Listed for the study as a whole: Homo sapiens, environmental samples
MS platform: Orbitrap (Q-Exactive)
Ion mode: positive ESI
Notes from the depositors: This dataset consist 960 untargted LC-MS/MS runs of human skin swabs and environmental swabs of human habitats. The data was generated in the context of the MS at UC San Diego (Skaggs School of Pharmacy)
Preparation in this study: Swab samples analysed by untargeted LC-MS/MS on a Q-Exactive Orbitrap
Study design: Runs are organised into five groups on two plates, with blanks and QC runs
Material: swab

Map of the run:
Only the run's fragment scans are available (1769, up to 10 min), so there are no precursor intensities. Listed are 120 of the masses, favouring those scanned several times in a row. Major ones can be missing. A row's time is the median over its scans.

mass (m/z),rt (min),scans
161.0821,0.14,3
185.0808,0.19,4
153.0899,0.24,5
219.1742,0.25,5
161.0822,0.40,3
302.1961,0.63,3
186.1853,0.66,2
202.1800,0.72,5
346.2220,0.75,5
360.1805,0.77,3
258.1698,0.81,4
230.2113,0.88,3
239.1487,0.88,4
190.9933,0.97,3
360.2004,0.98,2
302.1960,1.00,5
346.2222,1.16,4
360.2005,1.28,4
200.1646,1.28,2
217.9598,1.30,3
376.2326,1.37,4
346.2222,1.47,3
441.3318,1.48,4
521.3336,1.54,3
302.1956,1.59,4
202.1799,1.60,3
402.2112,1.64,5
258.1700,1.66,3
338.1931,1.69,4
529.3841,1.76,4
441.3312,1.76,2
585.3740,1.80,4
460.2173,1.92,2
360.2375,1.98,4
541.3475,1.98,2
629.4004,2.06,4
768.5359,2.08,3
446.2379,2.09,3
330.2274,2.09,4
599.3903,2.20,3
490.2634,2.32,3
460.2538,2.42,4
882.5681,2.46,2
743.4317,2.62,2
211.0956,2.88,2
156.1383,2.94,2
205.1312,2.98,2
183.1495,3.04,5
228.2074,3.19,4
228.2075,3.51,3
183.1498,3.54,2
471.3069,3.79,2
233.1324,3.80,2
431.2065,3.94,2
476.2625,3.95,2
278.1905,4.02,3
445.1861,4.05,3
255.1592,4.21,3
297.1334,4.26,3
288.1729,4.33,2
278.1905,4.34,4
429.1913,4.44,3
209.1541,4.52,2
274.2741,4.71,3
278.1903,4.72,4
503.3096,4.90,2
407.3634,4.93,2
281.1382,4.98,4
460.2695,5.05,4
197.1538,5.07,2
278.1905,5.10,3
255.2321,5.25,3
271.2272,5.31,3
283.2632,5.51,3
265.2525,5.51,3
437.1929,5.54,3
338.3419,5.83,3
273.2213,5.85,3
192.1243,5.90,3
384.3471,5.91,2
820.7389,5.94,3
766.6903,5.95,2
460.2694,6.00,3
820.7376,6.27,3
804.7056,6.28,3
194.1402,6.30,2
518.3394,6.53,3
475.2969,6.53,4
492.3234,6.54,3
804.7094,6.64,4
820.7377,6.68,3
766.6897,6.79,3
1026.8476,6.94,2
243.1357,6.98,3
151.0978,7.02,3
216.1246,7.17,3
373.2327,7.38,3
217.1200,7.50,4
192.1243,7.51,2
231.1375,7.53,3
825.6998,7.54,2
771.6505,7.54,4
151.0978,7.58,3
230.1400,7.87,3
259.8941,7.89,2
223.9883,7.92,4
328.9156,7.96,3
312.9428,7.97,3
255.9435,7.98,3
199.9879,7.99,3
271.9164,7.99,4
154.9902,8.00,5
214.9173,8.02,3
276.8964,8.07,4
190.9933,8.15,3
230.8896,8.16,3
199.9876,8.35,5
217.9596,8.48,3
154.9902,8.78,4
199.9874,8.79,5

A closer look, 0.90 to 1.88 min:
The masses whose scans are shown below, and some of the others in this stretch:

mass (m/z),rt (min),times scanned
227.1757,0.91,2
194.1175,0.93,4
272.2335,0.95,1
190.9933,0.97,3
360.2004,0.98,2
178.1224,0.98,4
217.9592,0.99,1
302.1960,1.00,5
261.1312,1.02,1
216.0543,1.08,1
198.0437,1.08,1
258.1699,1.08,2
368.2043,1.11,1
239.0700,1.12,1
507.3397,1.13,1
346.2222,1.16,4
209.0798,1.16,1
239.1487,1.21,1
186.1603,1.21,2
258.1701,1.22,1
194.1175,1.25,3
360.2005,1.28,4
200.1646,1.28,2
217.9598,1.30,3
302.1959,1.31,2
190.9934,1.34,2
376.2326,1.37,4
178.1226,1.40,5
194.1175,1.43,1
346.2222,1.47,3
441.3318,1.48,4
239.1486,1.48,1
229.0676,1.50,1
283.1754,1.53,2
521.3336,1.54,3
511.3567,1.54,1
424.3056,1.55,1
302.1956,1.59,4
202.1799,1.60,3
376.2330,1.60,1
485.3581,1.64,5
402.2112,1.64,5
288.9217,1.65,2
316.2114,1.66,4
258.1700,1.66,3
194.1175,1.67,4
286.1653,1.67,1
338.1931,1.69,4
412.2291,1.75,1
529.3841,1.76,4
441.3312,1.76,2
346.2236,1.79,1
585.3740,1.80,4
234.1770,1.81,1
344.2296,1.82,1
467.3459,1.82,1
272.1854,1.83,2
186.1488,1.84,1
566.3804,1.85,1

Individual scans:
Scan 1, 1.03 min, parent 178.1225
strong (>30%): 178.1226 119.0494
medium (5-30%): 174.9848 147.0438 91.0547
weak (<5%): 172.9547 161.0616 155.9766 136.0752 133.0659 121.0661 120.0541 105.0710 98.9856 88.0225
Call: The ion is C11H16NO+.
Annotated peaks:
m/z 178.1226 C11H16NO+ precursor
m/z 136.0752 C8H10NO+
m/z 121.0661 C8H9O+
m/z 119.0494 C8H7O+
m/z 91.0547 C7H7+

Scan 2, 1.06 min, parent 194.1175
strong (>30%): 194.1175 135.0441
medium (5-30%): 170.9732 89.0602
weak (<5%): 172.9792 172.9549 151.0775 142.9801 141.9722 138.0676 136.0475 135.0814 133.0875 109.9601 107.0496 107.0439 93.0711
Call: The ion is C11H16NO2+.
Annotated peaks:
m/z 194.1175 C11H16NO2+ precursor
m/z 135.0441 C8H7O2+
m/z 107.0496 C7H7O+

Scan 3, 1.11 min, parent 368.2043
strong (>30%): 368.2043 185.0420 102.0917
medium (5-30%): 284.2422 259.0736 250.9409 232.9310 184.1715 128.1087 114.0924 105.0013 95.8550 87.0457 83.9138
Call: Ion C17H31NNaO6+, likely [M+Na]+ of C17H31NO6; structure open. This ion alone may not settle the call.
Annotated peaks:
m/z 368.2043 C17H31NNaO6+ precursor
m/z 185.0420 C6H10NaO5+
m/z 114.0924 C6H12NO+
m/z 102.0917 C5H12NO+

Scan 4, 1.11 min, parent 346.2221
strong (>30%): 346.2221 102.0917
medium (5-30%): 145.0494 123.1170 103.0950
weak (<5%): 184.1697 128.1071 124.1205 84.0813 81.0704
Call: Elutes with scan 3, and the two masses fit one molecule, C17H31NO6, as [M+Na]+ there and [M+H]+ here. The ion is then C17H32NO6+.
Annotated peaks:
m/z 346.2221 C17H32NO6+ precursor
m/z 145.0494 C6H9O4+
m/z 128.1071 C7H14NO+
m/z 102.0917 C5H12NO+
m/z 81.0704 C6H9+
Ranked candidates for C17H31NO6 [M+H]+:
CC1(C)CC(OC(=O)CCC(=O)OCCO)CC(C)(C)N1CCO (in silico), p=16%
CC1(C)CC(OCCOC(=O)CCC(=O)O)CC(C)(C)N1CCO (in silico), p=5%
something else, p=79%

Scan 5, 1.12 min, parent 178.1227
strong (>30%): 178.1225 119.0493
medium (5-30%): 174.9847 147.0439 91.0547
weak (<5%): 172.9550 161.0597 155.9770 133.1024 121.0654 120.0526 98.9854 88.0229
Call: The ion is C11H16NO+.
Annotated peaks:
m/z 178.1225 C11H16NO+ precursor
m/z 119.0493 C8H7O+
m/z 91.0547 C7H7+

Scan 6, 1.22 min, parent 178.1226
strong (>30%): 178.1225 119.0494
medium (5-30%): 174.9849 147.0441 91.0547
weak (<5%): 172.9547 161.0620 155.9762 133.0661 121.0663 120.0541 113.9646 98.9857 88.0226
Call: The ion is C11H16NO+.
Annotated peaks:
m/z 178.1225 C11H16NO+ precursor
m/z 119.0494 C8H7O+
m/z 91.0547 C7H7+

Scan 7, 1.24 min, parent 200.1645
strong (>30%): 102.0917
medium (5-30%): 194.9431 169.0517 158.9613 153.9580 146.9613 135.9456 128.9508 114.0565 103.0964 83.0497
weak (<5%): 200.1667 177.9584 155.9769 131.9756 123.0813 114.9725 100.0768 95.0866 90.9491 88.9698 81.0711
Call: The ion is C11H22NO2+.
Annotated peaks:
m/z 200.1667 C11H22NO2+ precursor
m/z 83.0497 C5H7O+

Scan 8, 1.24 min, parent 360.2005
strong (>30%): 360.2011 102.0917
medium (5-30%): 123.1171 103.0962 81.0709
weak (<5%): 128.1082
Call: Ion C17H30NO7+, likely [M+H]+ of C17H29NO7; structure open.
Annotated peaks:
m/z 360.2011 C17H30NO7+ precursor
m/z 102.0917 C5H12NO+
m/z 81.0709 C6H9+
Ranked candidates for C17H29NO7 [M+H]+:
CC1(C)CC(OC(=O)CC(CC(=O)O)C(=O)O)CC(C)(C)N1CCO (in silico), p=13%
something else, p=87%

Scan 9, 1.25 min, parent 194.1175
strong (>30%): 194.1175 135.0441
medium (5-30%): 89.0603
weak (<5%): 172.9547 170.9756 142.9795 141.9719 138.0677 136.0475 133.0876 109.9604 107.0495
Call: The ion is C11H16NO2+.
Annotated peaks:
m/z 194.1175 C11H16NO2+ precursor
m/z 135.0441 C8H7O2+
m/z 107.0495 C7H7O+

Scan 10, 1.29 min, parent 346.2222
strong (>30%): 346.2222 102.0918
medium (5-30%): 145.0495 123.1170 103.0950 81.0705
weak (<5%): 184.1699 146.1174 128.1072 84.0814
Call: Comes out with scan 3, and together they fit one molecule, C17H31NO6, as [M+Na]+ there and [M+H]+ here. The ion is then C17H32NO6+.
Annotated peaks:
m/z 346.2222 C17H32NO6+ precursor
m/z 145.0495 C6H9O4+
m/z 102.0918 C5H12NO+
m/z 81.0705 C6H9+
Ranked candidates for C17H31NO6 [M+H]+:
CC1(C)CC(OC(=O)CCC(=O)OCCO)CC(C)(C)N1CCO (in silico), p=16%
CC1(C)CC(OCCOC(=O)CCC(=O)O)CC(C)(C)N1CCO (in silico), p=5%
something else, p=79%

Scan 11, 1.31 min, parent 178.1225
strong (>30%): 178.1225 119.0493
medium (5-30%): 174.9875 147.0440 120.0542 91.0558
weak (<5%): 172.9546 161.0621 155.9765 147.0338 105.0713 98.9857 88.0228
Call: The ion is C11H16NO+.
Annotated peaks:
m/z 178.1225 C11H16NO+ precursor
m/z 119.0493 C8H7O+

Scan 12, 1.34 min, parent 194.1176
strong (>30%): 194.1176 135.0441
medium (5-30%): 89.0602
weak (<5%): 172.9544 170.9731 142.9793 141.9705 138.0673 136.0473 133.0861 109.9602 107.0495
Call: The ion is C11H16NO2+.
Annotated peaks:
m/z 194.1176 C11H16NO2+ precursor
m/z 135.0441 C8H7O2+
m/z 107.0495 C7H7O+

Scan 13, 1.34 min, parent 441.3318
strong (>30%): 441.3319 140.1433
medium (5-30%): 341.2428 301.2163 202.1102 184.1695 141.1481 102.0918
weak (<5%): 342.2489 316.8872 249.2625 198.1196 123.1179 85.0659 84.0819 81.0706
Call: Ion C24H45N2O5+, likely [M+H]+ of C24H44N2O5; structure open. Class: Piperidines.
Annotated peaks:
m/z 441.3319 C24H45N2O5+ precursor
m/z 202.1102 C12H14N2O+•
m/z 184.1695 C11H22NO+
m/z 140.1433 C9H18N+
m/z 102.0918 C5H12NO+
m/z 85.0659 C5H9O+
m/z 84.0819 C5H10N+
Ranked candidates for C24H44N2O5 [M+H]+:
CC1(C)CC(OC(=O)CCC(=O)OC2CC(C)(C)N(CCO)C(C)(C)C2)CC(C)(C)N1 (in silico), p=12%
something else, p=88%

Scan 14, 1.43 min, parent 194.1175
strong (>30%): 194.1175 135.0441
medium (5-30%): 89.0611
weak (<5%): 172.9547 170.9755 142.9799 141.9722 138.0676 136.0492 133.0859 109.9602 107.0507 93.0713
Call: The ion is C11H16NO2+.
Annotated peaks:
m/z 194.1175 C11H16NO2+ precursor
m/z 135.0441 C8H7O2+

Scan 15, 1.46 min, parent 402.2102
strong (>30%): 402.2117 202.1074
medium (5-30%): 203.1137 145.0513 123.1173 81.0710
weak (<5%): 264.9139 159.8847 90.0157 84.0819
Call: Ion C19H32NO8+, likely [M+H]+ of C19H31NO8; structure open. Class: Carboxylic acids and derivatives.
Annotated peaks:
m/z 402.2117 C19H32NO8+ precursor
m/z 202.1074 C9H16NO4+
m/z 81.0710 C6H9+
Ranked candidates for C19H31NO8 [M+H]+:
CC1(C)CC(OC(=O)CCC(=O)O)CC(C)(C)N1CCOC(=O)CCC(=O)O (in silico), p=22%
something else, p=78%

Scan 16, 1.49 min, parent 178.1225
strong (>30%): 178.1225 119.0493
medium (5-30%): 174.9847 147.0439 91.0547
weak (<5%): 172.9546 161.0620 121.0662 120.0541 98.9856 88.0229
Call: The ion is C11H16NO+.
Annotated peaks:
m/z 178.1225 C11H16NO+ precursor
m/z 119.0493 C8H7O+
m/z 91.0547 C7H7+

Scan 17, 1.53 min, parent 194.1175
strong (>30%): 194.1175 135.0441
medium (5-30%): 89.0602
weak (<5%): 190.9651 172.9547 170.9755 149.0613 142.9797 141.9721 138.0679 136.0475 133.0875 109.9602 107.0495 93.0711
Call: The ion is C11H16NO2+.
Annotated peaks:
m/z 194.1175 C11H16NO2+ precursor
m/z 135.0441 C8H7O2+
m/z 107.0495 C7H7O+
m/z 93.0711 C7H9+

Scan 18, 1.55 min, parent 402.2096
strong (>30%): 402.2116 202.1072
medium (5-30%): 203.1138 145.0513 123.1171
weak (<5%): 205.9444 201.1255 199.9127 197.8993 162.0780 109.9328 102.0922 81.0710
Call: Ion C19H32NO8+, likely [M+H]+ of C19H31NO8; structure open. Class: Carboxylic acids and derivatives.
Annotated peaks:
m/z 402.2116 C19H32NO8+ precursor
m/z 202.1072 C9H16NO4+
Ranked candidates for C19H31NO8 [M+H]+:
CC1(C)CC(OC(=O)CCC(=O)O)CC(C)(C)N1CCOC(=O)CCC(=O)O (in silico), p=22%
something else, p=78%

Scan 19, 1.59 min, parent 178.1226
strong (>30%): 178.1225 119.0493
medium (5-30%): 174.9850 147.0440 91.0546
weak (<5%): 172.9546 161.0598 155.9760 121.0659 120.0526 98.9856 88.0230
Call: The ion is C11H16NO+.
Annotated peaks:
m/z 178.1225 C11H16NO+ precursor
m/z 119.0493 C8H7O+
m/z 91.0546 C7H7+

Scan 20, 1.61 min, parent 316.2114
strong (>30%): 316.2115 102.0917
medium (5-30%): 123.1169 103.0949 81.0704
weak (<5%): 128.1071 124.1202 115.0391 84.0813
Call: Ion C16H30NO5+, likely [M+H]+ of C16H29NO5; structure open. Class: Fatty Acyls.
Annotated peaks:
m/z 316.2115 C16H30NO5+ precursor
m/z 115.0391 C5H7O3+
m/z 102.0917 C5H12NO+
m/z 81.0704 C6H9+
Ranked candidates for C16H29NO5 [M+H]+:
COC(=O)CCC(=O)OCCN1C(C)(C)CC(O)CC1(C)C, p=11%
CC1(C)CC(OC(=O)CCCC(=O)O)CC(C)(C)N1CCO (in silico), p=3%
COC(=O)CCC(=O)OC1CC(C)(C)N(CCO)C(C)(C)C1 (in silico), p=3%
something else, p=83%

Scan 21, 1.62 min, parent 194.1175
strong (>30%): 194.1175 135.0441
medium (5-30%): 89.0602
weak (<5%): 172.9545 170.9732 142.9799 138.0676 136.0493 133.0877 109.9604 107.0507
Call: The ion is C11H16NO2+.
Annotated peaks:
m/z 194.1175 C11H16NO2+ precursor
m/z 135.0441 C8H7O2+

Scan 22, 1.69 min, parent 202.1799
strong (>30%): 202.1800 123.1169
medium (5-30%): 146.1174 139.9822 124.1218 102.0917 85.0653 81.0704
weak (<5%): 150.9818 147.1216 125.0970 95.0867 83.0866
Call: Formula C11H23NO2, ion [M+H]+. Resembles 4-Hydroxy-1-(2-hydroxyethyl)-2,2,6,6-tetramethylpiperidine (CC1(C)CC(O)CC(C)(C)N1CCO) but not peak for peak; possibly an isomer.
Annotated peaks:
m/z 202.1800 C11H24NO2+ precursor
m/z 146.1174 C7H16NO2+
m/z 102.0917 C5H12NO+
m/z 85.0653 C5H9O+
m/z 83.0866 C6H11+
m/z 81.0704 C6H9+

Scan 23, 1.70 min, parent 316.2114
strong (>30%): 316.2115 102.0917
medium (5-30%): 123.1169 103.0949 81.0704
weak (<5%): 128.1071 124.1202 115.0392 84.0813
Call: Ion C16H30NO5+, likely [M+H]+ of C16H29NO5; structure open. Class: Fatty Acyls.
Annotated peaks:
m/z 316.2115 C16H30NO5+ precursor
m/z 115.0392 C5H7O3+
m/z 102.0917 C5H12NO+
m/z 81.0704 C6H9+
Ranked candidates for C16H29NO5 [M+H]+:
COC(=O)CCC(=O)OCCN1C(C)(C)CC(O)CC1(C)C, p=11%
CC1(C)CC(OC(=O)CCCC(=O)O)CC(C)(C)N1CCO (in silico), p=3%
COC(=O)CCC(=O)OC1CC(C)(C)N(CCO)C(C)(C)C1 (in silico), p=3%
something else, p=83%

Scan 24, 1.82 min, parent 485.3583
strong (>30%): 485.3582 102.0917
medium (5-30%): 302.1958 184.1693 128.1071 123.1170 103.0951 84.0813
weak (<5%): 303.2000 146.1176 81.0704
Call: [M+H]+ of C26H48N2O6, probably CC1(C)CC(OC(=O)CCC(=O)OC2CC(C)(C)N(CCO)C(C)(C)C2)CC(C)(C)N1CCO. Class: Piperidines.
Annotated peaks:
m/z 485.3582 C26H49N2O6+ precursor
m/z 302.1958 C15H28NO5+ (*OC(=O)CCC(=O)OC1CC(C)(C)N(CCO)C(C)(C)C1)
m/z 184.1693 C11H22NO+ (*C1CC(C)(C)N(CCO)C(C)(C)C1)
m/z 128.1071 C7H14NO+
m/z 102.0917 C5H12NO+
m/z 84.0813 C5H10N+ tetrahydropyridinium (piperidine type)
Ranked candidates for C26H48N2O6 [M+H]+:
CC1(C)CC(OC(=O)CCC(=O)OC2CC(C)(C)N(CCO)C(C)(C)C2)CC(C)(C)N1CCO, p=72%
CCON1C(C)(C)CC(OC(=O)CCC(=O)OC2CC(C)(C)N(OCC)C(C)(C)C2)CC1(C)C, p=4%
something else, p=24%

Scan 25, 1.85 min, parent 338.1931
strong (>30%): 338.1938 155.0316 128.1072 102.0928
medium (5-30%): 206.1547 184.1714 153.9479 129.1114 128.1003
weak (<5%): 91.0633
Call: Ion formula probably C16H29NNaO5+.
Annotated peaks:
m/z 338.1938 C16H29NNaO5+ precursor
m/z 206.1547 C13H20NO+
m/z 155.0316 C5H8NaO4+
m/z 128.1072 C7H14NO+
Ranked candidates for C16H29NO5 [M+Na]+:
COC(=O)CCC(=O)OC1CC(C)(C)N(CCO)C(C)(C)C1 (in silico), p=12%
something else, p=88%

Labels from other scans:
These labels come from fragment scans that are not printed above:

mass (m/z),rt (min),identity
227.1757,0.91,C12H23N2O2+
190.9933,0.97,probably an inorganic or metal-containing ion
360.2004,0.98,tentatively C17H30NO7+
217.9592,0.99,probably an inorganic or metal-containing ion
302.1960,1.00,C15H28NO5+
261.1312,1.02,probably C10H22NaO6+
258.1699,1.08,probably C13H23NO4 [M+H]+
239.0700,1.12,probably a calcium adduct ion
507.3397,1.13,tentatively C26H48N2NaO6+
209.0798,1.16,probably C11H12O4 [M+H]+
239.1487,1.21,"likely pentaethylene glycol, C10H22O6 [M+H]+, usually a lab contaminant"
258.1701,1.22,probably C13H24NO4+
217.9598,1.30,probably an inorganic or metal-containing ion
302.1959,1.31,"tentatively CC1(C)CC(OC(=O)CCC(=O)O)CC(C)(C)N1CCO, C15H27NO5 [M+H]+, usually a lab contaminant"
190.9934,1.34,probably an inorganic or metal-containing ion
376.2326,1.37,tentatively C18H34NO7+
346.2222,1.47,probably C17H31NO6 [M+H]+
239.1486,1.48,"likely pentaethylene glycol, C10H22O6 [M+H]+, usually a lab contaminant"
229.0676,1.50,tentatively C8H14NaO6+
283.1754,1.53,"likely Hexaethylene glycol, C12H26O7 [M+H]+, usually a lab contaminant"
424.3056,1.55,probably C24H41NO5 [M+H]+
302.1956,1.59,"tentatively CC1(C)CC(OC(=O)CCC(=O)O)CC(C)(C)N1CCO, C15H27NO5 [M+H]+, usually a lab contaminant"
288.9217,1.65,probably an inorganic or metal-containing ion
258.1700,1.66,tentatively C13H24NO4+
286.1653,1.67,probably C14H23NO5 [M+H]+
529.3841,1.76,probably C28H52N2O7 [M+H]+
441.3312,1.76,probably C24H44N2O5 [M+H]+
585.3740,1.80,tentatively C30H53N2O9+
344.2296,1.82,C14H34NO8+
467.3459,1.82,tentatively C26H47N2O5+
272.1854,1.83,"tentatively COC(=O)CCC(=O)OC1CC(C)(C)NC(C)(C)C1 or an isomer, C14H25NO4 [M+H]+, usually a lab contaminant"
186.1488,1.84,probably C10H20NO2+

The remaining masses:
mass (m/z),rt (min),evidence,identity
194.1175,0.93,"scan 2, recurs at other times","C11H16NO2+ (perhaps background, or a peak's tail)"
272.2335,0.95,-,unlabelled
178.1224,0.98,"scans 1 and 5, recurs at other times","C11H16NO+ (perhaps background, or a peak's tail)"
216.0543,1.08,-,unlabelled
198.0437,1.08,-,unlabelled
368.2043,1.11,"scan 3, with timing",probably [M+Na]+ of the molecule that gives 346.2222 (C17H31NO6)
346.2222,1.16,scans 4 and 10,probably C17H31NO6 [M+H]+
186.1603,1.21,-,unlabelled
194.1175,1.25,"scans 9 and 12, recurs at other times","C11H16NO2+ (perhaps background, or a peak's tail)"
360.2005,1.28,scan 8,probably C17H29NO7 [M+H]+
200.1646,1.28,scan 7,C11H22NO2+
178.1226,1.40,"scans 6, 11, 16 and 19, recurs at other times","C11H16NO+ (perhaps background, or a peak's tail)"
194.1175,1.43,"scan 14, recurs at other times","C11H16NO2+ (perhaps background, or a peak's tail)"
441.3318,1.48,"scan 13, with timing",probably [M+NH4]+ of the molecule that gives 424.3056 (C24H41NO5)
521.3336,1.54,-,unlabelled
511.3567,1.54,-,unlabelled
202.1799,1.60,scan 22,"tentatively 4-Hydroxy-1-(2-hydroxyethyl)-2,2,6,6-tetramethylpiperidine or an isomer, C11H23NO2 [M+H]+, usually a lab contaminant"
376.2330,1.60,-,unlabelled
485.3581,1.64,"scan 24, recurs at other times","likely CC1(C)CC(OC(=O)CCC(=O)OC2CC(C)(C)N(CCO)C(C)(C)C2)CC(C)(C)N1CCO, C26H48N2O6 [M+H]+, usually a lab contaminant (perhaps background, or a peak's tail)"
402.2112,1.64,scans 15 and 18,probably C19H31NO8 [M+H]+
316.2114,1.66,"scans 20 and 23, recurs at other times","probably C16H29NO5 [M+H]+ (perhaps background, or a peak's tail)"
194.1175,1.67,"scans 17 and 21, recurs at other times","C11H16NO2+ (perhaps background, or a peak's tail)"
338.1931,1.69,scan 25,tentatively C16H29NNaO5+
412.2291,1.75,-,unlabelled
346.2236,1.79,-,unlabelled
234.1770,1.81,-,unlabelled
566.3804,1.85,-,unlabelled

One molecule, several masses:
- At 1.16 min, 2 masses probably come from one molecule, C17H31NO6: 346.2222 [M+H]+ and 368.2043 [M+Na]+.
- At 1.55 min, 2 masses probably come from one molecule, C24H41NO5: 424.3056 [M+H]+ and 441.3318 [M+NH4]+.